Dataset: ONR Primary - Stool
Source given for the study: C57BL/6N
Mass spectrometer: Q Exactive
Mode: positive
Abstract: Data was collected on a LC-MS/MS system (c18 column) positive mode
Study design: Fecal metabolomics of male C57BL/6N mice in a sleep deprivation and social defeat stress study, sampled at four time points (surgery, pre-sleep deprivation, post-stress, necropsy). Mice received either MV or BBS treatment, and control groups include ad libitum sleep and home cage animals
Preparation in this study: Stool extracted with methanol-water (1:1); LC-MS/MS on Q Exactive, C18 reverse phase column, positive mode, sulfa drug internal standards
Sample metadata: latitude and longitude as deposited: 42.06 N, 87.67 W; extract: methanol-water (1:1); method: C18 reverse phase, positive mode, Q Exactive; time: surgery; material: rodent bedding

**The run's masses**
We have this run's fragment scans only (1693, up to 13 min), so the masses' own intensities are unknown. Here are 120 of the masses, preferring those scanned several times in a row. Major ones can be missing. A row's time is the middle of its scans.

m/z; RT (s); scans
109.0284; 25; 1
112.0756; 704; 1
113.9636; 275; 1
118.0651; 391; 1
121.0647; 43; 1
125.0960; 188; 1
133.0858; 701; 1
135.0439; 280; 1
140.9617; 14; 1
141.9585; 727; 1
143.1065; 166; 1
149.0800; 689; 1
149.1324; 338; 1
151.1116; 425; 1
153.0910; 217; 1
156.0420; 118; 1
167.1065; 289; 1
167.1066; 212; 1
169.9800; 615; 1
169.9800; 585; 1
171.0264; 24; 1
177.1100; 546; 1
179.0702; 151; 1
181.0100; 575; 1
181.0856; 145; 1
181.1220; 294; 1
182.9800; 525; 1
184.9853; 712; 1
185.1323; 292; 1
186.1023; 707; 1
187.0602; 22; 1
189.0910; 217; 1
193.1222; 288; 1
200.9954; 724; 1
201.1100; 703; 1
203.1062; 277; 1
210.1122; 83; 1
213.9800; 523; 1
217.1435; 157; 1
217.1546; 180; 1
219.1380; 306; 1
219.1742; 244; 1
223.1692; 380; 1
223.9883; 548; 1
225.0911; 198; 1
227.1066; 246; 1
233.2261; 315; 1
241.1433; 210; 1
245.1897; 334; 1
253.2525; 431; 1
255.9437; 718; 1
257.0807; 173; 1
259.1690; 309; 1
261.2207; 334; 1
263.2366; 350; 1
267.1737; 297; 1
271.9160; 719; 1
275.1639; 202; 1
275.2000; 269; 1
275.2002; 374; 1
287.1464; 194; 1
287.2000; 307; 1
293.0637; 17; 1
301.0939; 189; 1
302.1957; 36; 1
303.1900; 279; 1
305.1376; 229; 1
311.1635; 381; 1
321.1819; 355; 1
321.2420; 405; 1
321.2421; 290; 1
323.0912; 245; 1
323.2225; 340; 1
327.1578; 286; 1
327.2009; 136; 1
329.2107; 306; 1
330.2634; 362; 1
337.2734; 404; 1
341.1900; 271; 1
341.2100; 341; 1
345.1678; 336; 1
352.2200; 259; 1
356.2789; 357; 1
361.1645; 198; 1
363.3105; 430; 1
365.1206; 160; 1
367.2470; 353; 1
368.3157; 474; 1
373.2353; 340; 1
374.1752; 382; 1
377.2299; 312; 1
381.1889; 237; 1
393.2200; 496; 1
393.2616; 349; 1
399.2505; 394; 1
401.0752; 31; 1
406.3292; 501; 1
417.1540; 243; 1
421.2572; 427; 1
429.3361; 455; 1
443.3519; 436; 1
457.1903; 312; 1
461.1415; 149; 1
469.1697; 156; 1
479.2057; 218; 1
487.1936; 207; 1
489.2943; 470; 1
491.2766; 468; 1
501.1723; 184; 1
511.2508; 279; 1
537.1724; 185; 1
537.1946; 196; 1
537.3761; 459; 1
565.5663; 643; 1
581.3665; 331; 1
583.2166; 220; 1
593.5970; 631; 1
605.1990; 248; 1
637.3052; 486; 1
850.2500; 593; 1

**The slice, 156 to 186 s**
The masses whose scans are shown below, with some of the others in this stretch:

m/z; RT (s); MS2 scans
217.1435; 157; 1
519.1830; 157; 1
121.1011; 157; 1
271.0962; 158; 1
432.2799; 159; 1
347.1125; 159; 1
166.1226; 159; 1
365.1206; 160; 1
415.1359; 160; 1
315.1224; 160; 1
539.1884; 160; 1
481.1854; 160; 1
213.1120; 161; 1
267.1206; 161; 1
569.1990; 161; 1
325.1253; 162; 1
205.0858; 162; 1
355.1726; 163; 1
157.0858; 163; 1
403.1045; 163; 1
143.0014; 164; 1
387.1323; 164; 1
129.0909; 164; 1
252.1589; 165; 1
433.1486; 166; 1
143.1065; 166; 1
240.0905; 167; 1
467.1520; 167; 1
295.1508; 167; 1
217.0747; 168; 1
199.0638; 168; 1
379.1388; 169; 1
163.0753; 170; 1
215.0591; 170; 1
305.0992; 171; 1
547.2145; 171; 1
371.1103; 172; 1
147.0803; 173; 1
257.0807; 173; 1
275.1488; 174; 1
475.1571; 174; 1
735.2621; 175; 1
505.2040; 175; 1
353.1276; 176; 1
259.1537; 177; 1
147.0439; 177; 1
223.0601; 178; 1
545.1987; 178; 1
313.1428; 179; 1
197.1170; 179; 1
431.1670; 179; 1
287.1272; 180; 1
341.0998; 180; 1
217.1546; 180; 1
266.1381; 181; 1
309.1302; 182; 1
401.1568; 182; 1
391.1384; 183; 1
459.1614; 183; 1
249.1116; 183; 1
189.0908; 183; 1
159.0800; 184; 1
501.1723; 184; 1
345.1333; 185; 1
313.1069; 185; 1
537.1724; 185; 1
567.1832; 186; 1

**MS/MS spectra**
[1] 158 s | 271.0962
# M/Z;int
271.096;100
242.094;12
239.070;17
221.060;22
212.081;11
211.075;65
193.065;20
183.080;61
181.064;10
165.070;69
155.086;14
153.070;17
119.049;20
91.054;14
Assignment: [M+H]+ of C16H14O4; a weak lead is COc1cc(C=Cc2ccc(O)c(C=O)c2)ccc1O or something close to it. Confidence 0.50. Likely class: Stilbenes.
Possible structures for C16H14O4 [M+H]+ (probability): COc1cc(C=Cc2ccc(O)c(C=O)c2)ccc1O: 0.12; COc1cc(C=Cc2ccc(O)cc2)cc(C=O)c1O (in silico): 0.05; other: 0.83
Fragment ions: 91.054 = C7H7+; 119.049 = C8H7O+; 153.070 = C12H9+; 155.086 = C12H11+; 165.070 = C13H9+; 181.064 = C13H9O+ (loss of C3H6O3); 183.080 = C13H11O+ (loss of C3H4O3); 193.065 = C14H9O+ (loss of C2H6O3); 211.075 = C14H11O2+ (loss of C2H4O2); 221.060 = C15H9O2+; 239.070 = C15H11O3+ (loss of CH4O); 242.094 = C15H14O3+•; 271.096 = precursor

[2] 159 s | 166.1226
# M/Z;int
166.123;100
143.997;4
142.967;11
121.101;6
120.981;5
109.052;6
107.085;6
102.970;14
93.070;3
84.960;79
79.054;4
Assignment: Ion formula probably C10H16NO+. Some main peaks are unassigned, so the spectrum may be mixed.

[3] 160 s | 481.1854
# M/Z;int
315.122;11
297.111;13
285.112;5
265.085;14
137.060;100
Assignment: Ion formula probably C27H29O8+. Confidence 0.86.
Fragment ions: 137.060 = C8H9O2+; 265.085 = C17H13O3+; 285.112 = C17H17O4+; 315.122 = C18H19O5+

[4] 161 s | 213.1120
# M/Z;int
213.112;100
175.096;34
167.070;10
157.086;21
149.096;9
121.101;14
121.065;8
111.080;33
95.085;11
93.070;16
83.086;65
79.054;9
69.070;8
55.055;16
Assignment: Ion formula C11H17O4+; adduct and structure open. Confidence 0.99.
Fragment ions: 55.055 = C4H7+; 69.070 = C5H9+; 79.054 = C6H7+; 83.086 = C6H11+; 93.070 = C7H9+; 95.085 = C7H11+; 111.080 = C7H11O+; 121.065 = C8H9O+ (loss of C3H8O3); 121.101 = C9H13+ (loss of C2H4O4); 149.096 = C10H13O+ (loss of CH2O2 + H2O); 157.086 = C8H13O3+ (loss of C3H4O); 167.070 = C9H11O3+ (loss of C2H6O); 175.096 = C8H15O4+ (loss of C3H2); 213.112 = precursor

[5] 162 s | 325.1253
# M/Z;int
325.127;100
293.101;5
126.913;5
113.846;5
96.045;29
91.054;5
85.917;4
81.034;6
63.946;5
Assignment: Ion formula probably C14H22NaO7+. Another ion of the same compound would help confirm this.

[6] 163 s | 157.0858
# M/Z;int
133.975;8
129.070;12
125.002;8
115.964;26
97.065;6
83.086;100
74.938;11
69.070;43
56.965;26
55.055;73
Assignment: Ion formula C8H13O3+; adduct and structure open. Confidence 1.00.
Fragment ions: 55.055 = C4H7+; 69.070 = C5H9+ (loss of C3H4O3); 83.086 = C6H11+ (loss of C2H2O3); 97.065 = C6H9O+ (loss of C2H4O2)

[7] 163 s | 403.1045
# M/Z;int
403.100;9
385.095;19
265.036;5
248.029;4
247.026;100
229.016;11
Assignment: Precursor loses H2O to 385.095. Tentative formulas, best first: C11H24N4O8PS+, score 0.20.

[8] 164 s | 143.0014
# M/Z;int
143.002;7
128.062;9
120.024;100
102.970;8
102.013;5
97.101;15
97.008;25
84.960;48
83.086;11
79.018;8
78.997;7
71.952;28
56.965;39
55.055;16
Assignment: Likely calcium adduct ion: CaC4H7O3+. Confidence 0.58.

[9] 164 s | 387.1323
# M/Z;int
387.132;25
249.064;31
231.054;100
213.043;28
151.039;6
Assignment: Tentative formulas, best first: C15H23N4O6S+, score 0.10.

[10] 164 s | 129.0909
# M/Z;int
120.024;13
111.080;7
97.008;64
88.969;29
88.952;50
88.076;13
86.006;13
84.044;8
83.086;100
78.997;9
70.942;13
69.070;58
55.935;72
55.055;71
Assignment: C7H13O2+; most likely C7H12O2 as [M+H]+. No structure assigned.

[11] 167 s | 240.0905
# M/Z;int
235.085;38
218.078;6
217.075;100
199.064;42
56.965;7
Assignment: Reads as metal adduct ion. Confidence 0.56.

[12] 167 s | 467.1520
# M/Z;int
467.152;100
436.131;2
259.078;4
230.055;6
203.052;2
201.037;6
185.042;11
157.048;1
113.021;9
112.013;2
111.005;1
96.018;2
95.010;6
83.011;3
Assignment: C20H28NaO11+; most likely C20H28O11 as [M+Na]+. No structure assigned. Confidence 0.96.
Possible structures for C20H28O11 [M+Na]+ (probability): COC(=O)C=Cc1ccc(OC(CO)COC2OC(CO)C(O)C(O)C2O)c(OC)c1 (in silico): 0.11; other: 0.89
Fragment ions: 83.011 = C2H4NaO2+; 95.010 = C3H4NaO2+; 111.005 = C3H4NaO3+; 113.021 = C3H6NaO3+; 157.048 = C5H10NaO4+; 185.042 = C6H10NaO5+; 201.037 = C6H10NaO6+; 203.052 = C6H12NaO6+; 230.055 = C11H11NaO4+•; 259.078 = C9H16NaO7+; 467.152 = precursor

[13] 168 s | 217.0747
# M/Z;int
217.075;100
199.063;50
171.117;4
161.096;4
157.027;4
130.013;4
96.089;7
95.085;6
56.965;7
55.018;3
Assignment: Precursor loses H2O to 199.063. By mass alone: 95.085 C7H11+, 55.018 C3H3O+.

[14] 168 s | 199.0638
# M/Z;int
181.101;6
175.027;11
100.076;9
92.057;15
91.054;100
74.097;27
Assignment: By mass alone: 91.054 C7H7+.

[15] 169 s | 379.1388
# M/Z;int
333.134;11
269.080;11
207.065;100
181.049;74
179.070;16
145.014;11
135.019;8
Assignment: C19H23O8+; most likely C19H22O8 as [M+H]+. No structure assigned. Confidence 0.94.
Possible structures for C19H22O8 [M+H]+ (probability): COc1cc(C(=O)C(CO)Oc2c(OC)cccc2OC)cc(OC)c1O: 0.10; COc1cc(C(=O)C(CO)c2cc(OC)c(O)c(OC)c2)cc(OC)c1O: 0.09; other: 0.81
Fragment ions: 145.014 = C5H5O5+; 179.070 = C10H11O3+; 181.049 = C9H9O4+; 207.065 = C11H11O4+; 269.080 = C16H13O4+; 333.134 = C18H21O6+ (loss of CH2O2)

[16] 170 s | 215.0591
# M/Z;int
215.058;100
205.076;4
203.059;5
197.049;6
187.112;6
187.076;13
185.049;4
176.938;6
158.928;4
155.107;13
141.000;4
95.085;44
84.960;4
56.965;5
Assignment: Precursor loses H2O to 197.049. By mass alone: 95.085 C7H11+.

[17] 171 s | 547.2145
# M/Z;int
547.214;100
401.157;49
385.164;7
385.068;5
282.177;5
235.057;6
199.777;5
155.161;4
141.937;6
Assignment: Ion formula probably C26H36NaO11+. Confidence 0.87.
Fragment ions: 385.164 = C22H25O6+; 401.157 = C20H26NaO7+; 547.214 = precursor

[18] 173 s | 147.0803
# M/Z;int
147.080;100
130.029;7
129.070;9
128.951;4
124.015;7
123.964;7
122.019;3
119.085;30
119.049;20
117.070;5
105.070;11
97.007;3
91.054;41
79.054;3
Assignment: Ion formula C10H11O+; adduct and structure open. Confidence 1.00.
Fragment ions: 79.054 = C6H7+ (loss of C4H4O); 91.054 = C7H7+ (loss of C3H4O); 105.070 = C8H9+ (loss of C2H2O); 117.070 = C9H9+ (loss of CH2O); 119.049 = C8H7O+ (loss of C2H4); 119.085 = C9H11+ (loss of CO); 129.070 = C10H9+ (loss of H2O); 147.080 = precursor

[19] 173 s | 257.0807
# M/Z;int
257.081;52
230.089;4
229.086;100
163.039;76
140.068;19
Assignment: C15H13O4+; most likely C15H12O4 as [M+H]+. No structure assigned. Confidence 0.72.
Fragment ions: 163.039 = C9H7O3+ (loss of C6H6O); 229.086 = C14H13O3+ (loss of CO); 257.081 = precursor

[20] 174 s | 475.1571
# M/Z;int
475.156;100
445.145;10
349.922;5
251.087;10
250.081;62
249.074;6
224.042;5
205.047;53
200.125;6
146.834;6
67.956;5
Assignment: C22H28NaO10+; most likely C22H28O10 as [M+Na]+. No structure assigned. Confidence 0.91.
Fragment ions: 205.047 = C9H10NaO4+; 249.074 = C11H14NaO5+; 250.081 = C11H15NaO5+•; 445.145 = C21H26NaO9+ (loss of CH2O); 475.156 = precursor

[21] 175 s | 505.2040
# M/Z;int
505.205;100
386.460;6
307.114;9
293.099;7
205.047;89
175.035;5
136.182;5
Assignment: C24H34NaO10+; most likely C24H34O10 as [M+Na]+. No structure assigned. Confidence 0.96.
Possible structures for C24H34O10 [M+Na]+ (probability): COc1cc(CCCO)ccc1OC(CO)C(O)c1cc(OC)c(OC(CO)CO)c(OC)c1: 0.12; COc1cc(CCCO)cc(OC(CO)C(O)c2cc(OC)c(OC(CO)CO)c(OC)c2)c1: 0.07; COc1cc(C(O)C(CO)Oc2c(OC)cc(CCCO)cc2OC)ccc1OC(CO)CO: 0.04; other: 0.77
Fragment ions: 205.047 = C9H10NaO4+; 293.099 = C13H18NaO6+; 505.205 = precursor

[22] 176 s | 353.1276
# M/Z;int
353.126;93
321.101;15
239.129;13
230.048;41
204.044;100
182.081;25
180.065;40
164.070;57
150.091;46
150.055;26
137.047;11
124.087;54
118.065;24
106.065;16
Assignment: C15H21N4O4S+; most likely C15H20N4O4S as [M+H]+. No structure assigned. Confidence 0.85. Likely class: Benzene and substituted derivatives.
Possible structures for C15H20N4O4S [M+H]+ (probability): Cc1cc(C)nc(NS(=O)(=O)c2ccc(NCC(O)CO)cc2)n1: 0.48; Cc1cc(NS(=O)(=O)c2ccc(NCC(O)CO)cc2)nc(C)n1: 0.19; other: 0.33
Fragment ions: 106.065 = C7H8N+; 118.065 = C8H8N+; 124.087 = C6H10N3+; 137.047 = C7H7NO2+•; 150.055 = C8H8NO2+; 150.091 = C9H12NO+; 164.070 = C9H10NO2+; 180.065 = C9H10NO3+; 182.081 = C9H12NO3+; 230.048 = C9H12NO4S+; 239.129 = C14H15N4+; 321.101 = C14H17N4O3S+ (loss of CH4O); 353.126 = precursor

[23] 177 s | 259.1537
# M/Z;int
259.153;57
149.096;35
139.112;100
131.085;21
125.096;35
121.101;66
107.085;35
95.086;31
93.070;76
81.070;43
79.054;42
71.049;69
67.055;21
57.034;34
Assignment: Ion formula probably C13H23O5+. Confidence 0.84.
Fragment ions: 57.034 = C3H5O+; 67.055 = C5H7+; 71.049 = C4H7O+; 79.054 = C6H7+; 81.070 = C6H9+; 93.070 = C7H9+; 95.086 = C7H11+; 107.085 = C8H11+; 121.101 = C9H13+; 125.096 = C8H13O+; 131.085 = C10H11+; 139.112 = C9H15O+; 149.096 = C10H13O+; 259.153 = precursor

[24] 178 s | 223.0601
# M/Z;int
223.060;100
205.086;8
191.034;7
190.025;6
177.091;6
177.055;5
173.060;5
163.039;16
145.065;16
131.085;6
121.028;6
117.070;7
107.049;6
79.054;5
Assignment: Ion formula C11H11O5+; adduct and structure open. Confidence 0.98.
Fragment ions: 79.054 = C6H7+; 107.049 = C7H7O+; 117.070 = C9H9+; 121.028 = C7H5O2+; 145.065 = C10H9O+ (loss of CH2O4); 163.039 = C9H7O3+ (loss of C2H4O2); 177.055 = C10H9O3+ (loss of CH2O2); 190.025 = C10H6O4+•; 191.034 = C10H7O4+ (loss of CH4O); 223.060 = precursor

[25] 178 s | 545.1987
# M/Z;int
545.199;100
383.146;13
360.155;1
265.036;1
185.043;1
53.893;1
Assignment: Ion formula C26H34NaO11+; adduct and structure open. Confidence 0.98.
Fragment ions: 185.043 = C6H10NaO5+; 383.146 = C20H24NaO6+; 545.199 = precursor

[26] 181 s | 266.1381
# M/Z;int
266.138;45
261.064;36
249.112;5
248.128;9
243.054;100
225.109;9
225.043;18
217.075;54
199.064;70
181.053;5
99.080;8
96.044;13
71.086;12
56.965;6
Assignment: Ion formula C14H20NO4+; adduct and structure open. This scan alone may not settle the call.

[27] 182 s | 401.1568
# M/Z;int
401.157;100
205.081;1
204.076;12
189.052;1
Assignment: [M+Na]+ of C20H26O7; a weak lead is 4,7,9,9'-Tetrahydroxy-3,3'-dimethoxy-8-O-4'-neolignan, COc1cc(C(O)C(CO)Oc2ccc(CCCO)cc2OC)ccc1O or something close to it. Confidence 0.51.
Possible structures for C20H26O7 [M+Na]+ (probability): 4,7,9,9'-Tetrahydroxy-3,3'-dimethoxy-8-O-4'-neolignan, COc1cc(C(O)C(CO)Oc2ccc(CCCO)cc2OC)ccc1O: 0.30; other: 0.70
Fragment ions: 189.052 = C9H10NaO3+; 204.076 = C10H13NaO3+•; 401.157 = precursor

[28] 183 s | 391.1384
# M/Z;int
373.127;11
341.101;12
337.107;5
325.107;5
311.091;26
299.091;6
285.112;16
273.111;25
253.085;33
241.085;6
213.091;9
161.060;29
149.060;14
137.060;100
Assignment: C20H23O8+; most likely C20H22O8 as [M+H]+. No structure assigned. Confidence 0.76.
Possible structures for C20H22O8 [M+H]+ (probability): COc1cc(C2Oc3c(OC)cc(C(=O)C(O)CO)cc3C2CO)ccc1O: 0.14; other: 0.86
Fragment ions: 137.060 = C8H9O2+; 149.060 = C9H9O2+; 161.060 = C10H9O2+; 213.091 = C14H13O2+; 241.085 = C15H13O3+; 253.085 = C16H13O3+; 273.111 = C16H17O4+; 285.112 = C17H17O4+; 299.091 = C17H15O5+ (loss of C3H8O3); 311.091 = C18H15O5+; 325.107 = C19H17O5+; 337.107 = C20H17O5+ (loss of 3 H2O); 341.101 = C19H17O6+; 373.127 = C20H21O7+ (loss of H2O)

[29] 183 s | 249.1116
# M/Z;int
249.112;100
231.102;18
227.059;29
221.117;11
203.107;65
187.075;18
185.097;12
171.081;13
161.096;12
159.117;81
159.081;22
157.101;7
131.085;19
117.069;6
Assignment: Ion formula C14H17O4+; adduct and structure open. Confidence 1.00.
Possible structures for C14H16O4 [M+H]+ (probability): Gelastatin B, CC=CC=CC=C1C=C(CCC(=O)O)C(=O)OC1: 0.15; Dykellic acid, C=C1C=C(CCC(=O)O)C(=O)OC1C=CC=CC: 0.15; other: 0.70
Fragment ions: 117.069 = C9H9+; 131.085 = C10H11+; 157.101 = C12H13+ (loss of C2H4O4); 159.081 = C11H11O+ (loss of C3H6O3); 159.117 = C12H15+ (loss of C2H2O4); 161.096 = C11H13O+ (loss of C3H4O3); 171.081 = C12H11O+ (loss of C2H6O3); 185.097 = C13H13O+ (loss of CH2O2 + H2O); 187.075 = C12H11O2+ (loss of C2H6O2); 203.107 = C13H15O2+ (loss of CH2O2); 221.117 = C13H17O3+ (loss of CO); 231.102 = C14H15O3+ (loss of H2O); 249.112 = precursor

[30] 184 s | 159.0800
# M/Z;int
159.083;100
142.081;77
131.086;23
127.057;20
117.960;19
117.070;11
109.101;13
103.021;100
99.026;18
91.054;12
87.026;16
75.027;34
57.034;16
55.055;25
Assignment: Precursor loses CO to 131.086, C2H2O to 117.070. By mass alone: 131.086 C10H11+, 117.070 C9H9+, 109.101 C8H13+, 91.054 C7H7+, 57.034 C3H5O+, 55.055 C4H7+.

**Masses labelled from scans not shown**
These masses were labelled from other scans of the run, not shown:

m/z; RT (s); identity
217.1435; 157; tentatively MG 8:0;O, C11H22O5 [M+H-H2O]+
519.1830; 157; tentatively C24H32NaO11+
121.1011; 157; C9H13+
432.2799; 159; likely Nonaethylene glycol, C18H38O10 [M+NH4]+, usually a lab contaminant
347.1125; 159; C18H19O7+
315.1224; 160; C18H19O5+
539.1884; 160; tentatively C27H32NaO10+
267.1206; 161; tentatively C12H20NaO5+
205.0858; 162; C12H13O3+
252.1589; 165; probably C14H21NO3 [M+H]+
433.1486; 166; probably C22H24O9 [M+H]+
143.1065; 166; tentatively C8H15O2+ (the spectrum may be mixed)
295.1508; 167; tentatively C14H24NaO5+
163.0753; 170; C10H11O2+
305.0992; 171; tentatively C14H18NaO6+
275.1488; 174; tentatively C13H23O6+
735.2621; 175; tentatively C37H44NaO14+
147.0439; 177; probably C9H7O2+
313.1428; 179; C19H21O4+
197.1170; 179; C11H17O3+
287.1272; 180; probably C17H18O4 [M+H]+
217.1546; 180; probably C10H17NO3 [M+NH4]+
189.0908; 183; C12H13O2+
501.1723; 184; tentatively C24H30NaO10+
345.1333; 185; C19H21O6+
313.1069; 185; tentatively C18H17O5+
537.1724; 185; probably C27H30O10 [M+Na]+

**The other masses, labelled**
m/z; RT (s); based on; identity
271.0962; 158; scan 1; tentatively COc1cc(C=Cc2ccc(O)c(C=O)c2)ccc1O or an isomer, C16H14O4 [M+H]+
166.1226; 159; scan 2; tentatively C10H16NO+ (the spectrum may be mixed)
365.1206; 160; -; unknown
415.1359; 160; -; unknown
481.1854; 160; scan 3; tentatively C27H29O8+
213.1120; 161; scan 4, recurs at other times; C11H17O4+ (perhaps background, or a peak's tail)
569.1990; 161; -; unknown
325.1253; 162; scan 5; tentatively C14H22NaO7+
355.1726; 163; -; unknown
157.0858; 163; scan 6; C8H13O3+
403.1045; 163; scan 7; unknown
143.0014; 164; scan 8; probably a calcium adduct ion
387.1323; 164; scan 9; unknown
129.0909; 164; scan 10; probably C7H12O2 [M+H]+
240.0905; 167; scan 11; probably a metal adduct ion
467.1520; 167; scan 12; probably C20H28O11 [M+Na]+
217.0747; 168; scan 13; unknown
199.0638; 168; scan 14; unknown
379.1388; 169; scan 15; probably C19H22O8 [M+H]+
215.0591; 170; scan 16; unknown
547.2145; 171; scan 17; tentatively C26H36NaO11+
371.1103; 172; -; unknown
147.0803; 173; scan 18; C10H11O+
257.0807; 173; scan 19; probably C15H12O4 [M+H]+
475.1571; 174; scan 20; probably C22H28O10 [M+Na]+
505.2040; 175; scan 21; probably C24H34O10 [M+Na]+
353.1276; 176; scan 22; probably C15H20N4O4S [M+H]+
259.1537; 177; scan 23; tentatively C13H23O5+
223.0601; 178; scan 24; C11H11O5+
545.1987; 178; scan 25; C26H34NaO11+
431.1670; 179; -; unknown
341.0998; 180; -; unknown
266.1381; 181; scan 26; probably C14H20NO4+
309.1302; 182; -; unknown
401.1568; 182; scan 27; tentatively 4,7,9,9'-Tetrahydroxy-3,3'-dimethoxy-8-O-4'-neolignan or an isomer, C20H26O7 [M+Na]+
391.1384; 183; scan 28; probably C20H22O8 [M+H]+
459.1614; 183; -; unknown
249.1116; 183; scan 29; C14H17O4+
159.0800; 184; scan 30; unknown
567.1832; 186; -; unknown